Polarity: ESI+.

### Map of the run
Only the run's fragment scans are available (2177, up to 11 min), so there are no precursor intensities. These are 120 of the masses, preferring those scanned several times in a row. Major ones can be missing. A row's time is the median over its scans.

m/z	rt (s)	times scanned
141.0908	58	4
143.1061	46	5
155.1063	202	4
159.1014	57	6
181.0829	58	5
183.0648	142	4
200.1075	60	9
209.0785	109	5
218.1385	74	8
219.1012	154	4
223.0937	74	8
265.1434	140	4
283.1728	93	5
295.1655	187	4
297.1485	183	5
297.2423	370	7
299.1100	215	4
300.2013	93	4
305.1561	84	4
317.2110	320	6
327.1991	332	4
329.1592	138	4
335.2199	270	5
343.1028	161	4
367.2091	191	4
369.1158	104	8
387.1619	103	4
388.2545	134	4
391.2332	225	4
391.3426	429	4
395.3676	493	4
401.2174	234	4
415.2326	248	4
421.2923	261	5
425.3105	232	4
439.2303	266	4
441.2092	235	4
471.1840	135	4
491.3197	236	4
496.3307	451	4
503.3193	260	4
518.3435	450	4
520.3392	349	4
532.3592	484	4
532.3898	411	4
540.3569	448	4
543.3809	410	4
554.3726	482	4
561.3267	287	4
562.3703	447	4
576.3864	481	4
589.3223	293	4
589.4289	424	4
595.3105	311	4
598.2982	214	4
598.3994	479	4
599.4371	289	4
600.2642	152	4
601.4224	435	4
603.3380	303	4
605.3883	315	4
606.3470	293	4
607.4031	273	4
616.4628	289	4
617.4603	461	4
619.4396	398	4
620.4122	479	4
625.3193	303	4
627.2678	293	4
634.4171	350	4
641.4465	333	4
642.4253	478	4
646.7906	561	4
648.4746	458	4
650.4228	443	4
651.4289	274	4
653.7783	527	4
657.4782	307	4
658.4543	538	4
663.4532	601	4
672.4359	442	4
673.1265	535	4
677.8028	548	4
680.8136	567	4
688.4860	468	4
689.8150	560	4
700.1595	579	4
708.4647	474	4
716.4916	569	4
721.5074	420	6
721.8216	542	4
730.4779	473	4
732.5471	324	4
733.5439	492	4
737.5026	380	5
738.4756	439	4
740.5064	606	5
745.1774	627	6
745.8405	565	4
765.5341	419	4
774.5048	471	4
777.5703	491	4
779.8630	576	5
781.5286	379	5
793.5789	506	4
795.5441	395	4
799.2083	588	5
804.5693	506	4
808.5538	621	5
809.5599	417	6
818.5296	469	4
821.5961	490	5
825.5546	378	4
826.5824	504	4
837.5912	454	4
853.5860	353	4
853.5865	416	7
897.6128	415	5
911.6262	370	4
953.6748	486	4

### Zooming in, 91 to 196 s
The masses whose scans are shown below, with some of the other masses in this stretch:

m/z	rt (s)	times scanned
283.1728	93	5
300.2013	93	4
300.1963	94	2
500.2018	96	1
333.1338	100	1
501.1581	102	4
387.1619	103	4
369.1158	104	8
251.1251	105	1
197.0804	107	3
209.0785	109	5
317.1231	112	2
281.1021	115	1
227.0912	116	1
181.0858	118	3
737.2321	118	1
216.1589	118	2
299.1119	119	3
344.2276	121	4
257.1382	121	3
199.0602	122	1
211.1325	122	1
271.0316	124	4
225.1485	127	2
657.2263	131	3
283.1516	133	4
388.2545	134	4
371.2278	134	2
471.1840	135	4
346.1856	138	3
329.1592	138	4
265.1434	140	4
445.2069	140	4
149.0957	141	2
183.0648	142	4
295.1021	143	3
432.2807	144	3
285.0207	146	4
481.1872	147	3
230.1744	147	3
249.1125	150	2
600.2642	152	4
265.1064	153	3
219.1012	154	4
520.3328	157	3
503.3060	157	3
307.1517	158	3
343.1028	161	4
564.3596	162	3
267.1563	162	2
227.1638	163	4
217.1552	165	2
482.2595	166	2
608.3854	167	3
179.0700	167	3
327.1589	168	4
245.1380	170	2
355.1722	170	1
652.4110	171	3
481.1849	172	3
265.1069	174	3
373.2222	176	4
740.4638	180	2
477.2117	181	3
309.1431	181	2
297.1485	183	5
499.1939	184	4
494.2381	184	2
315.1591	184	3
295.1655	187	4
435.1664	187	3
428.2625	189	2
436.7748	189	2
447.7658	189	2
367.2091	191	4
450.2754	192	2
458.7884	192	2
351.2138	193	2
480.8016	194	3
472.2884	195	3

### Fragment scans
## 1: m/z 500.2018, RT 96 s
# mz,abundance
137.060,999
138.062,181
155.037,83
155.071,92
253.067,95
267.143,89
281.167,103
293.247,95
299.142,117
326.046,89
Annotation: Fragments with one fitting formula: 155.071 C8H11O3+, 137.060 C8H9O2+.

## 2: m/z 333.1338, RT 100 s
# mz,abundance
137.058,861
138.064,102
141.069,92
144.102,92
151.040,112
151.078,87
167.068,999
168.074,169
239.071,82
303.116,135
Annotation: Ion formula C18H21O6+; adduct and structure open. Much of the strong signal is not assigned to this ion.

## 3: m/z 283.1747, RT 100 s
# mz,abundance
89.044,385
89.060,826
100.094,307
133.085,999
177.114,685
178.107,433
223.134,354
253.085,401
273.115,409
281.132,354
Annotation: Tentatively Hexaethylene glycol, OCCOCCOCCOCCOCCOCCO (C12H26O7, [M+H]+).

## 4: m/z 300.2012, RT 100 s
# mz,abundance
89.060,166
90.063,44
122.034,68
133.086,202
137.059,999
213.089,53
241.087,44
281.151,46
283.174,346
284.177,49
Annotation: Tentatively Hexaethylene glycol, OCCOCCOCCOCCOCCOCCO (C12H26O7, [M+NH4]+). A better scan would help confirm this.
Structure candidates for C12H26O7 [M+NH4]+, most likely first:
  Hexaethylene glycol, OCCOCCOCCOCCOCCOCCO: 0.52
  none of these: 0.48
Peaks:
  283.174 C12H27O7+ (NH3 lost)
  137.059 C8H9O2+
  133.086 C6H13O3+
  89.060 C4H9O2+

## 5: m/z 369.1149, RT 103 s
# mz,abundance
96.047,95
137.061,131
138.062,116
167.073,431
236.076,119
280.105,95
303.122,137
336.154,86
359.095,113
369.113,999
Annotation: Tentative composition C15H22NaO9+. A better scan would help confirm this.

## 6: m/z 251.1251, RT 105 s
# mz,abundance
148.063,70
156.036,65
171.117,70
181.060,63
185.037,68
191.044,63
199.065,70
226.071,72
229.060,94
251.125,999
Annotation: Tentative composition C12H20NaO4+. A better scan would help confirm this.

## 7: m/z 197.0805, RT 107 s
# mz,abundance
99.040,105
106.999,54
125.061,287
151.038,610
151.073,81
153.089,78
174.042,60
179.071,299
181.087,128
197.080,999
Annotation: C10H13O4+; most likely C10H12O4 as [M+H]+. No structure assigned. Likely class: Organooxygen compounds. A better scan would help confirm this.
Structure candidates for C10H12O4 [M+H]+, most likely first:
  beta-Hydroxypropiovanillone, COc1cc(C(=O)CCO)ccc1O: 0.11
  none of these: 0.89
Peaks:
  197.080 precursor
  179.071 C10H11O3+ (H2O lost)
  151.038 C8H7O3+ (C2H6O lost)

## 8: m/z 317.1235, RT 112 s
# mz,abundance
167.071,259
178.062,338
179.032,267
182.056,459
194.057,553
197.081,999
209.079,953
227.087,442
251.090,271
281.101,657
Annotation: Ion formula C14H21O8+; adduct and structure open. Possibly formed in the source.
Peaks:
  281.101 C14H17O6+ (2 H2O lost)
  251.090 C13H15O5+
  197.081 C10H13O4+
  194.057 C10H10O4+•
  182.056 C9H10O4+•
  178.062 C10H10O3+•
  167.071 C9H11O3+

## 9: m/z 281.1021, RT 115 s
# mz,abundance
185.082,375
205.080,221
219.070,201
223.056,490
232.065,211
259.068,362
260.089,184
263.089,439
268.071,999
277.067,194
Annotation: Tentative composition C14H17O6+. A better scan would help confirm this. Much of the strong signal is not assigned to this ion.

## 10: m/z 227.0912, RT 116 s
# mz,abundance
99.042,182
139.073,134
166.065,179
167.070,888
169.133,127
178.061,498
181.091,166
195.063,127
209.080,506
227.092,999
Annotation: C11H15O5+; most likely C11H14O5 as [M+H]+. No structure assigned.
Peaks:
  227.092 precursor
  209.080 C11H13O4+ (H2O lost)
  178.061 C10H10O3+•
  167.070 C9H11O3+ (C2H4O2 lost)

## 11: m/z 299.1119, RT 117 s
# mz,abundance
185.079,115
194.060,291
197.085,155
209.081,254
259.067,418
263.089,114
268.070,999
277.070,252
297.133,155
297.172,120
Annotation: Tentative composition C14H19O7+. Another ion of the same compound would help confirm this. Much of the strong signal is not assigned to this ion.

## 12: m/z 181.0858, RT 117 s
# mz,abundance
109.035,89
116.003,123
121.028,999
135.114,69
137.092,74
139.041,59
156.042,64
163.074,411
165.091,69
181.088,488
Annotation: C10H13O3+; most likely C10H12O3 as [M+H]+. No structure assigned.
Structure candidates for C10H12O3 [M+H]+, most likely first:
  2-methyl-3,6,7,8-tetrahydro-2H-chromene-4,5-dione, CC1CC(=O)C2=C(CCCC2=O)O1: 0.12
  Isopropylparaben, CC(C)OC(=O)c1ccc(O)cc1: 0.07
  3-methyl-4,4a,5,8a-tetrahydro-3H-isochromene-1,8-dione, CC1CC2CC=CC(=O)C2C(=O)O1: 0.07
  Propylparaben, CCCOC(=O)c1ccc(O)cc1: 0.03
  none of these: 0.71
Peaks:
  121.028 C7H5O2+ (C3H8O lost)

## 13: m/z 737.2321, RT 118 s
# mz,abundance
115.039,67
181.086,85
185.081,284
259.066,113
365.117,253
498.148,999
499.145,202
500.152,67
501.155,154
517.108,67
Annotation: Fragments with one fitting formula: 115.039 C5H7O3+.

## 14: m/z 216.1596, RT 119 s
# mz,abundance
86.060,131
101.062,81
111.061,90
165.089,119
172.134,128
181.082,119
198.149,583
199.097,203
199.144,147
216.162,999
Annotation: Precursor loses H2O to 198.149. Fragments with one fitting formula: 86.060 C4H8NO+.

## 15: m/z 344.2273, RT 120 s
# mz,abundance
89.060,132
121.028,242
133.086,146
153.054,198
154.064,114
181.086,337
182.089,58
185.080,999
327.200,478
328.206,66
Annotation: Tentatively heptaethylene glycol, OCCOCCOCCOCCOCCOCCOCCO (C14H30O8, [M+NH4]+).
Structure candidates for C14H30O8 [M+NH4]+, most likely first:
  heptaethylene glycol, OCCOCCOCCOCCOCCOCCOCCO: 0.53
  none of these: 0.47
Peaks:
  327.200 C14H31O8+ (NH3 lost)
  185.080 C9H13O4+
  181.086 C10H13O3+
  153.054 C8H9O3+
  133.086 C6H13O3+
  121.028 C7H5O2+
  89.060 C4H9O2+

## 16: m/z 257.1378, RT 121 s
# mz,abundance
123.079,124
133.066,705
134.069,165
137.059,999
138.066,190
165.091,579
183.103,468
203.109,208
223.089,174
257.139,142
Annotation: Tentative composition C13H21O5+.

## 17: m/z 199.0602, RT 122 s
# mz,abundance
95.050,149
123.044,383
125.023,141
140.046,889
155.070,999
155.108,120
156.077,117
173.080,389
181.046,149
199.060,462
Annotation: Tentatively Syringic acid, COc1cc(C(=O)O)cc(OC)c1O (C9H10O5, [M+H]+).
Structure candidates for C9H10O5 [M+H]+, most likely first:
  Syringic acid, COc1cc(C(=O)O)cc(OC)c1O: 0.58
  3-Hydroxy-4,5-dimethoxybenzoic acid, COc1cc(C(=O)O)cc(O)c1OC: 0.18
  none of these: 0.24
Peaks:
  199.060 precursor
  155.070 C8H11O3+ (CO2 lost)
  140.046 C7H8O3+•
  125.023 C6H5O3+ (C3H6O2 lost)
  123.044 C7H7O2+ (C2H4O3 lost)

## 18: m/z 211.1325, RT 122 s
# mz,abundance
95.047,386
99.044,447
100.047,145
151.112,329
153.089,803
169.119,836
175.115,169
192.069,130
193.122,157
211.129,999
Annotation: Precursor loses H2O to 193.122, C2H4O2 to 151.112. Fragments with one fitting formula: 151.112 C10H15O+, 99.044 C5H7O2+.

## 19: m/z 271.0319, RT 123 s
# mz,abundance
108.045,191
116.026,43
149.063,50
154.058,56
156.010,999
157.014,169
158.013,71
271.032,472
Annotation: [M+H]+ of C9H10N4O2S2: sulfamethizole, Cc1nnc(NS(=O)(=O)c2ccc(N)cc2)s1.
Structure candidates for C9H10N4O2S2 [M+H]+, most likely first:
  sulfamethizole, Cc1nnc(NS(=O)(=O)c2ccc(N)cc2)s1: 0.92
  none of these: 0.08
Peaks:
  271.032 precursor
  156.010 C6H6NO2S+ from *S(=O)(=O)c1ccc(N)cc1
  108.045 C6H6NO+

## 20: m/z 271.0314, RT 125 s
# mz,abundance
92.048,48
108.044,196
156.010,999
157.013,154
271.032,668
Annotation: [M+H]+ of sulfamethizole (C9H10N4O2S2); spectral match. Cc1nnc(NS(=O)(=O)c2ccc(N)cc2)s1.
Peaks:
  271.032 precursor
  156.010 C6H6NO2S+ from *S(=O)(=O)c1ccc(N)cc1
  108.044 C6H6NO+
  92.048 C6H6N+ from *c1ccc(N)cc1

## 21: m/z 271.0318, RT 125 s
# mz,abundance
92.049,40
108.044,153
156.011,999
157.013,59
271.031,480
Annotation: Level 2: sulfamethizole | C9H10N4O2S2 | [M+H]+ | Cc1nnc(NS(=O)(=O)c2ccc(N)cc2)s1.
Peaks:
  271.031 precursor
  156.011 C6H6NO2S+ from *S(=O)(=O)c1ccc(N)cc1
  108.044 C6H6NO+
  92.049 C6H6N+ from *c1ccc(N)cc1

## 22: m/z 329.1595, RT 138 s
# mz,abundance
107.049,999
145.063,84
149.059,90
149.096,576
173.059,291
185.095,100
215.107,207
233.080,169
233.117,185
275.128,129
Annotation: C16H25O7+; most likely C16H24O7 as [M+H]+. No structure assigned.
Structure candidates for C16H24O7 [M+H]+, most likely first:
  Rhododendrin, CC(CCc1ccc(O)cc1)OC1OC(CO)C(O)C(O)C1O: 0.47
  CC(O)CCc1ccc(OC2OC(CO)C(O)C(O)C2O)cc1: 0.10
  none of these: 0.43
Peaks:
  275.128 C16H19O4+ (3 H2O lost)
  233.117 C14H17O3+
  233.080 C13H13O4+
  215.107 C14H15O2+
  185.095 C13H13O+
  173.059 C11H9O2+
  149.096 C10H13O+
  149.059 C9H9O2+
  107.049 C7H7O+

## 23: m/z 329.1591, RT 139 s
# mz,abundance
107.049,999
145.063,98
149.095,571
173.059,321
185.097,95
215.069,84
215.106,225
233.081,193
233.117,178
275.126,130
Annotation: C16H25O7+; most likely C16H24O7 as [M+H]+. No structure assigned.
Structure candidates for C16H24O7 [M+H]+, most likely first:
  Rhododendrin, CC(CCc1ccc(O)cc1)OC1OC(CO)C(O)C(O)C1O: 0.47
  CC(O)CCc1ccc(OC2OC(CO)C(O)C(O)C2O)cc1: 0.10
  none of these: 0.43
Peaks:
  275.126 C16H19O4+ (3 H2O lost)
  233.117 C14H17O3+
  233.081 C13H13O4+
  215.106 C14H15O2+
  215.069 C13H11O3+
  185.097 C13H13O+
  173.059 C11H9O2+
  149.095 C10H13O+
  107.049 C7H7O+

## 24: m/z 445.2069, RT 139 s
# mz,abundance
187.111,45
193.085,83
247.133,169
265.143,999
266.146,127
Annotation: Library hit: CC(C=CC1(O)C2(C)COC1(C)CC(OC1OC(CO)C(O)C(O)C1O)C2)=CC(=O)O; C21H32O10; [M+H]+. Regioisomers cannot be ruled out by MS2.
Peaks:
  265.143 C15H21O4+
  247.133 C15H19O3+
  193.085 C11H13O3+
  187.111 C13H15O+

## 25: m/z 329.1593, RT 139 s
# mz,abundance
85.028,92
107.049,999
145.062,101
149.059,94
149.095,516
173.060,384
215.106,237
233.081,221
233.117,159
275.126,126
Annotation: C16H25O7+; most likely C16H24O7 as [M+H]+. No structure assigned.
Structure candidates for C16H24O7 [M+H]+, most likely first:
  Rhododendrin, CC(CCc1ccc(O)cc1)OC1OC(CO)C(O)C(O)C1O: 0.47
  CC(O)CCc1ccc(OC2OC(CO)C(O)C(O)C2O)cc1: 0.10
  none of these: 0.43
Peaks:
  275.126 C16H19O4+ (3 H2O lost)
  233.117 C14H17O3+
  233.081 C13H13O4+
  215.106 C14H15O2+
  173.060 C11H9O2+
  149.095 C10H13O+
  149.059 C9H9O2+
  107.049 C7H7O+
  85.028 C4H5O2+

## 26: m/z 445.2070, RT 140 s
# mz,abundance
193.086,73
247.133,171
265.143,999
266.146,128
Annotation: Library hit: CC(C=CC1(O)C2(C)COC1(C)CC(OC1OC(CO)C(O)C(O)C1O)C2)=CC(=O)O; C21H32O10; [M+H]+. No standard was run, so an isomer is possible.
Peaks:
  265.143 C15H21O4+
  247.133 C15H19O3+
  193.086 C11H13O3+

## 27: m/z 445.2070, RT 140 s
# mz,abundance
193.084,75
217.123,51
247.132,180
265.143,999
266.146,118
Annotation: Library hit: CC(C=CC1(O)C2(C)COC1(C)CC(OC1OC(CO)C(O)C(O)C1O)C2)=CC(=O)O; C21H32O10; [M+H]+. No standard was run, so an isomer is possible.
Peaks:
  265.143 C15H21O4+
  247.132 C15H19O3+
  217.123 C14H17O2+

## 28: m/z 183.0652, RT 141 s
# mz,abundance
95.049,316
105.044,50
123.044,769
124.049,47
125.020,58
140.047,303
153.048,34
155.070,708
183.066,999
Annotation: Syringaldehyde, C9H10O4, [M+H]+, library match (level 2). SMILES COc1cc(C=O)cc(OC)c1O.
Peaks:
  183.066 precursor
  155.070 C8H11O3+ (CO lost)
  140.047 C7H8O3+•
  123.044 C7H7O2+ (C2H4O2 lost)
  95.049 C6H7O+ (C3H4O3 lost)

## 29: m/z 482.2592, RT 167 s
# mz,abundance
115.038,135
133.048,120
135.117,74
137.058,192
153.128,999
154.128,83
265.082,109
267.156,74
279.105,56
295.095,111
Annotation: C21H40NO11+; most likely C21H36O11 as [M+NH4]+. No structure assigned. A better scan would help confirm this.
Peaks:
  153.128 C10H17O+
  135.117 C10H15+

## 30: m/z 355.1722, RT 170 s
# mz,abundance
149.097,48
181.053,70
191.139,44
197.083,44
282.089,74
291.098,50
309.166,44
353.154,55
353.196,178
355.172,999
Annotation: Precursor loses CH2O2 to 309.166.

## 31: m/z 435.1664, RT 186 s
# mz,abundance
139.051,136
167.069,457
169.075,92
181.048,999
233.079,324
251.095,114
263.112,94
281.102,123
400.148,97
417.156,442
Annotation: C22H27O9+; most likely C22H26O9 as [M+H]+. No structure assigned. A better scan would help confirm this.
Structure candidates for C22H26O9 [M+H]+, most likely first:
  Ciwujiatone, COc1cc(C(=O)C2COC(c3cc(OC)c(O)c(OC)c3)C2CO)cc(OC)c1O: 0.28
  none of these: 0.72
Peaks:
  281.102 C14H17O6+
  263.112 C11H19O7+
  233.079 C13H13O4+
  181.048 C9H9O4+

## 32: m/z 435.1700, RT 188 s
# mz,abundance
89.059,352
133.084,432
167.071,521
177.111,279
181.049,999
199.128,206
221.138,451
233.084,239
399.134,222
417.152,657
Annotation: Fragments with one fitting formula: 89.059 C4H9O2+. Often a marker: 89.059 (polyethylene glycol unit); isomers are possible.

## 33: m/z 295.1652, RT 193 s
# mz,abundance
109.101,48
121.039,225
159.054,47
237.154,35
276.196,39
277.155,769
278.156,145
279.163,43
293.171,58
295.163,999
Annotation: C15H23N2O4+; most likely C15H22N2O4 as [M+H]+. No structure assigned.
Structure candidates for C15H22N2O4 [M+H]+, most likely first:
  O=C1C=CC(O)C2C3CCC[N+]4([O-])CCCC(O)(CN12)C34: 0.19
  none of these: 0.81
Peaks:
  295.163 precursor
  277.155 C15H21N2O3+ (H2O lost)
  159.054 C9H7N2O+
  121.039 C6H5N2O+
  109.101 C8H13+

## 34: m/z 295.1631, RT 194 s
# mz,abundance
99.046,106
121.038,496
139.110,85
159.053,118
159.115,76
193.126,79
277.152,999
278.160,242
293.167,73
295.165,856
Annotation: Precursor loses H2O to 277.152.

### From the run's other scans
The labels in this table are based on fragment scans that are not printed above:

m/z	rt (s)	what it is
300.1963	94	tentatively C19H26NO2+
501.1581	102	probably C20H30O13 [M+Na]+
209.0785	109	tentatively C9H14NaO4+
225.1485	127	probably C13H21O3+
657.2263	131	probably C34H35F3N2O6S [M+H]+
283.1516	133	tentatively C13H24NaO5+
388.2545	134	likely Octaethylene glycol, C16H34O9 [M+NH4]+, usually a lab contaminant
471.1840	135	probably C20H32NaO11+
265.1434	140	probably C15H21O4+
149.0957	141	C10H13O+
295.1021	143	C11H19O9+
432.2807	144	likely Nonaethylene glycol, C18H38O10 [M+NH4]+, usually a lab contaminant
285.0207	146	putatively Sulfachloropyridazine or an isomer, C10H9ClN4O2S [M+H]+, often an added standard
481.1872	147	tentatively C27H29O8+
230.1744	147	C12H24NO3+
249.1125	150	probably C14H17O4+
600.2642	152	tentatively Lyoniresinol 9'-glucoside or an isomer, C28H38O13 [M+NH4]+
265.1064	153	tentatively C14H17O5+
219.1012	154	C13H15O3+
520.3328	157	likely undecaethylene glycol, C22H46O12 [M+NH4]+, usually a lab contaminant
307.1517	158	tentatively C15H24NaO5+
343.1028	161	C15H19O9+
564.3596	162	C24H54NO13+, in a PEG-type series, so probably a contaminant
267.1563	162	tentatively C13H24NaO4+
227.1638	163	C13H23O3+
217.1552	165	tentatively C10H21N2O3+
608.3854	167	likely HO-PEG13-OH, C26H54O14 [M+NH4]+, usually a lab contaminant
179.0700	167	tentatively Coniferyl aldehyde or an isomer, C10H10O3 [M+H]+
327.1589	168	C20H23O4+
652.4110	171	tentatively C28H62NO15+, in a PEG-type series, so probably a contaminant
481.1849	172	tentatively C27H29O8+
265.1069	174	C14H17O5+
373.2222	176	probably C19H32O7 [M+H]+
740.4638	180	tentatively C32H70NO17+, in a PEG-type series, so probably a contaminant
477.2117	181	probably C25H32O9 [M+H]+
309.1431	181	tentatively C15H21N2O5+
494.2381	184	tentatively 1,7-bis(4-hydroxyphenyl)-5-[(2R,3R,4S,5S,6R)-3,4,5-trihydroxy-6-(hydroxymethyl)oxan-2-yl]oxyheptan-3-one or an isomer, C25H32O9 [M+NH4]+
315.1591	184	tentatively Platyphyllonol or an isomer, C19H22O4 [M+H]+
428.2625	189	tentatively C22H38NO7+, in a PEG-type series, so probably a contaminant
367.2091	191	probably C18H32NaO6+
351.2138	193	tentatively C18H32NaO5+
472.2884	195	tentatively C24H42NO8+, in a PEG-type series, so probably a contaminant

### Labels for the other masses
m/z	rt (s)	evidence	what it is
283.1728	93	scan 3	tentatively Hexaethylene glycol, C12H26O7 [M+H]+, usually a lab contaminant
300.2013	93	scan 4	tentatively Hexaethylene glycol, C12H26O7 [M+NH4]+, usually a lab contaminant
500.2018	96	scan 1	no label
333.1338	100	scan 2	probably C18H21O6+ (the spectrum may be mixed)
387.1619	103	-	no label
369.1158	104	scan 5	tentatively C15H22NaO9+
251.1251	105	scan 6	tentatively C12H20NaO4+
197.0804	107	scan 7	probably C10H12O4 [M+H]+
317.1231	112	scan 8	C14H21O8+
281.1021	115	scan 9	tentatively C14H17O6+ (the spectrum may be mixed)
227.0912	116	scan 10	probably C11H14O5 [M+H]+
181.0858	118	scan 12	probably C10H12O3 [M+H]+
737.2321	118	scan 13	no label
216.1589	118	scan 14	no label
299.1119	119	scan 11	tentatively C14H19O7+ (the spectrum may be mixed)
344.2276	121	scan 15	tentatively heptaethylene glycol, C14H30O8 [M+NH4]+, usually a lab contaminant
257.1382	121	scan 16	tentatively C13H21O5+
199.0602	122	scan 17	tentatively Syringic acid, C9H10O5 [M+H]+
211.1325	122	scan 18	no label
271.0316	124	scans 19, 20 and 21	sulfamethizole, C9H10N4O2S2 [M+H]+, often an added standard
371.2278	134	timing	probably [M+H]+ of the molecule that gives 388.2545 (likely Octaethylene glycol), usually a lab contaminant
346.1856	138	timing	probably [M+NH4]+ of the molecule that gives 329.1592 (C16H24O7)
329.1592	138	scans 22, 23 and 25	probably C16H24O7 [M+H]+
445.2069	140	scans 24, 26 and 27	putatively CC(C=CC1(O)C2(C)COC1(C)CC(OC1OC(CO)C(O)C(O)C1O)C2)=CC(=O)O or an isomer, C21H32O10 [M+H]+
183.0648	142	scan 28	putatively Syringaldehyde, C9H10O4 [M+H]+
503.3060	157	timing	probably [M+H]+ of the molecule that gives 520.3328 (likely undecaethylene glycol), usually a lab contaminant
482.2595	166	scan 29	probably C21H36O11 [M+NH4]+
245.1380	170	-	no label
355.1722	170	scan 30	no label
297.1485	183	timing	probably [M+H-H2O]+ of the molecule that gives 315.1591 (tentatively Platyphyllonol or an isomer)
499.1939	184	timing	probably [M+Na]+ of the molecule that gives 494.2381 (C25H32O9)
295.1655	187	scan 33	probably C15H22N2O4 [M+H]+
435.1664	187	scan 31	probably C22H26O9 [M+H]+
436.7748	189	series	probably an ethoxylated polymer, in a series with steps of C2H4O
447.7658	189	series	probably an ethoxylated polymer, in a series with steps of C2H4O
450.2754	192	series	probably an ethoxylated polymer, in a series with steps of C2H4O
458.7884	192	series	probably an ethoxylated polymer, in a series with steps of C2H4O
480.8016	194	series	probably an ethoxylated polymer, in a series with steps of C2H4O

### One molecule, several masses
- At 134 s, 2 masses probably come from one molecule, likely Octaethylene glycol (C16H34O9), usually a lab contaminant: 388.2545 [M+NH4]+ and 371.2278 [M+H]+.
- At 138 s, 2 masses probably come from one molecule, C16H24O7: 329.1592 [M+H]+ and 346.1856 [M+NH4]+.
- At 157 s, 2 masses probably come from one molecule, likely undecaethylene glycol (C22H46O12), usually a lab contaminant: 520.3328 [M+NH4]+ and 503.3060 [M+H]+.
- At 184 s, 2 masses probably come from one molecule, tentatively 1,7-bis(4-hydroxyphenyl)-5-[(2R,3R,4S,5S,6R)-3,4,5-trihydroxy-6-(hydroxymethyl)oxan-2-yl]oxyheptan-3-one or an isomer (C25H32O9): 494.2381 [M+NH4]+ and 499.1939 [M+Na]+.
- At 184 s, 2 masses probably come from one molecule, tentatively Platyphyllonol or an isomer (C19H22O4): 315.1591 [M+H]+ and 297.1485 [M+H-H2O]+.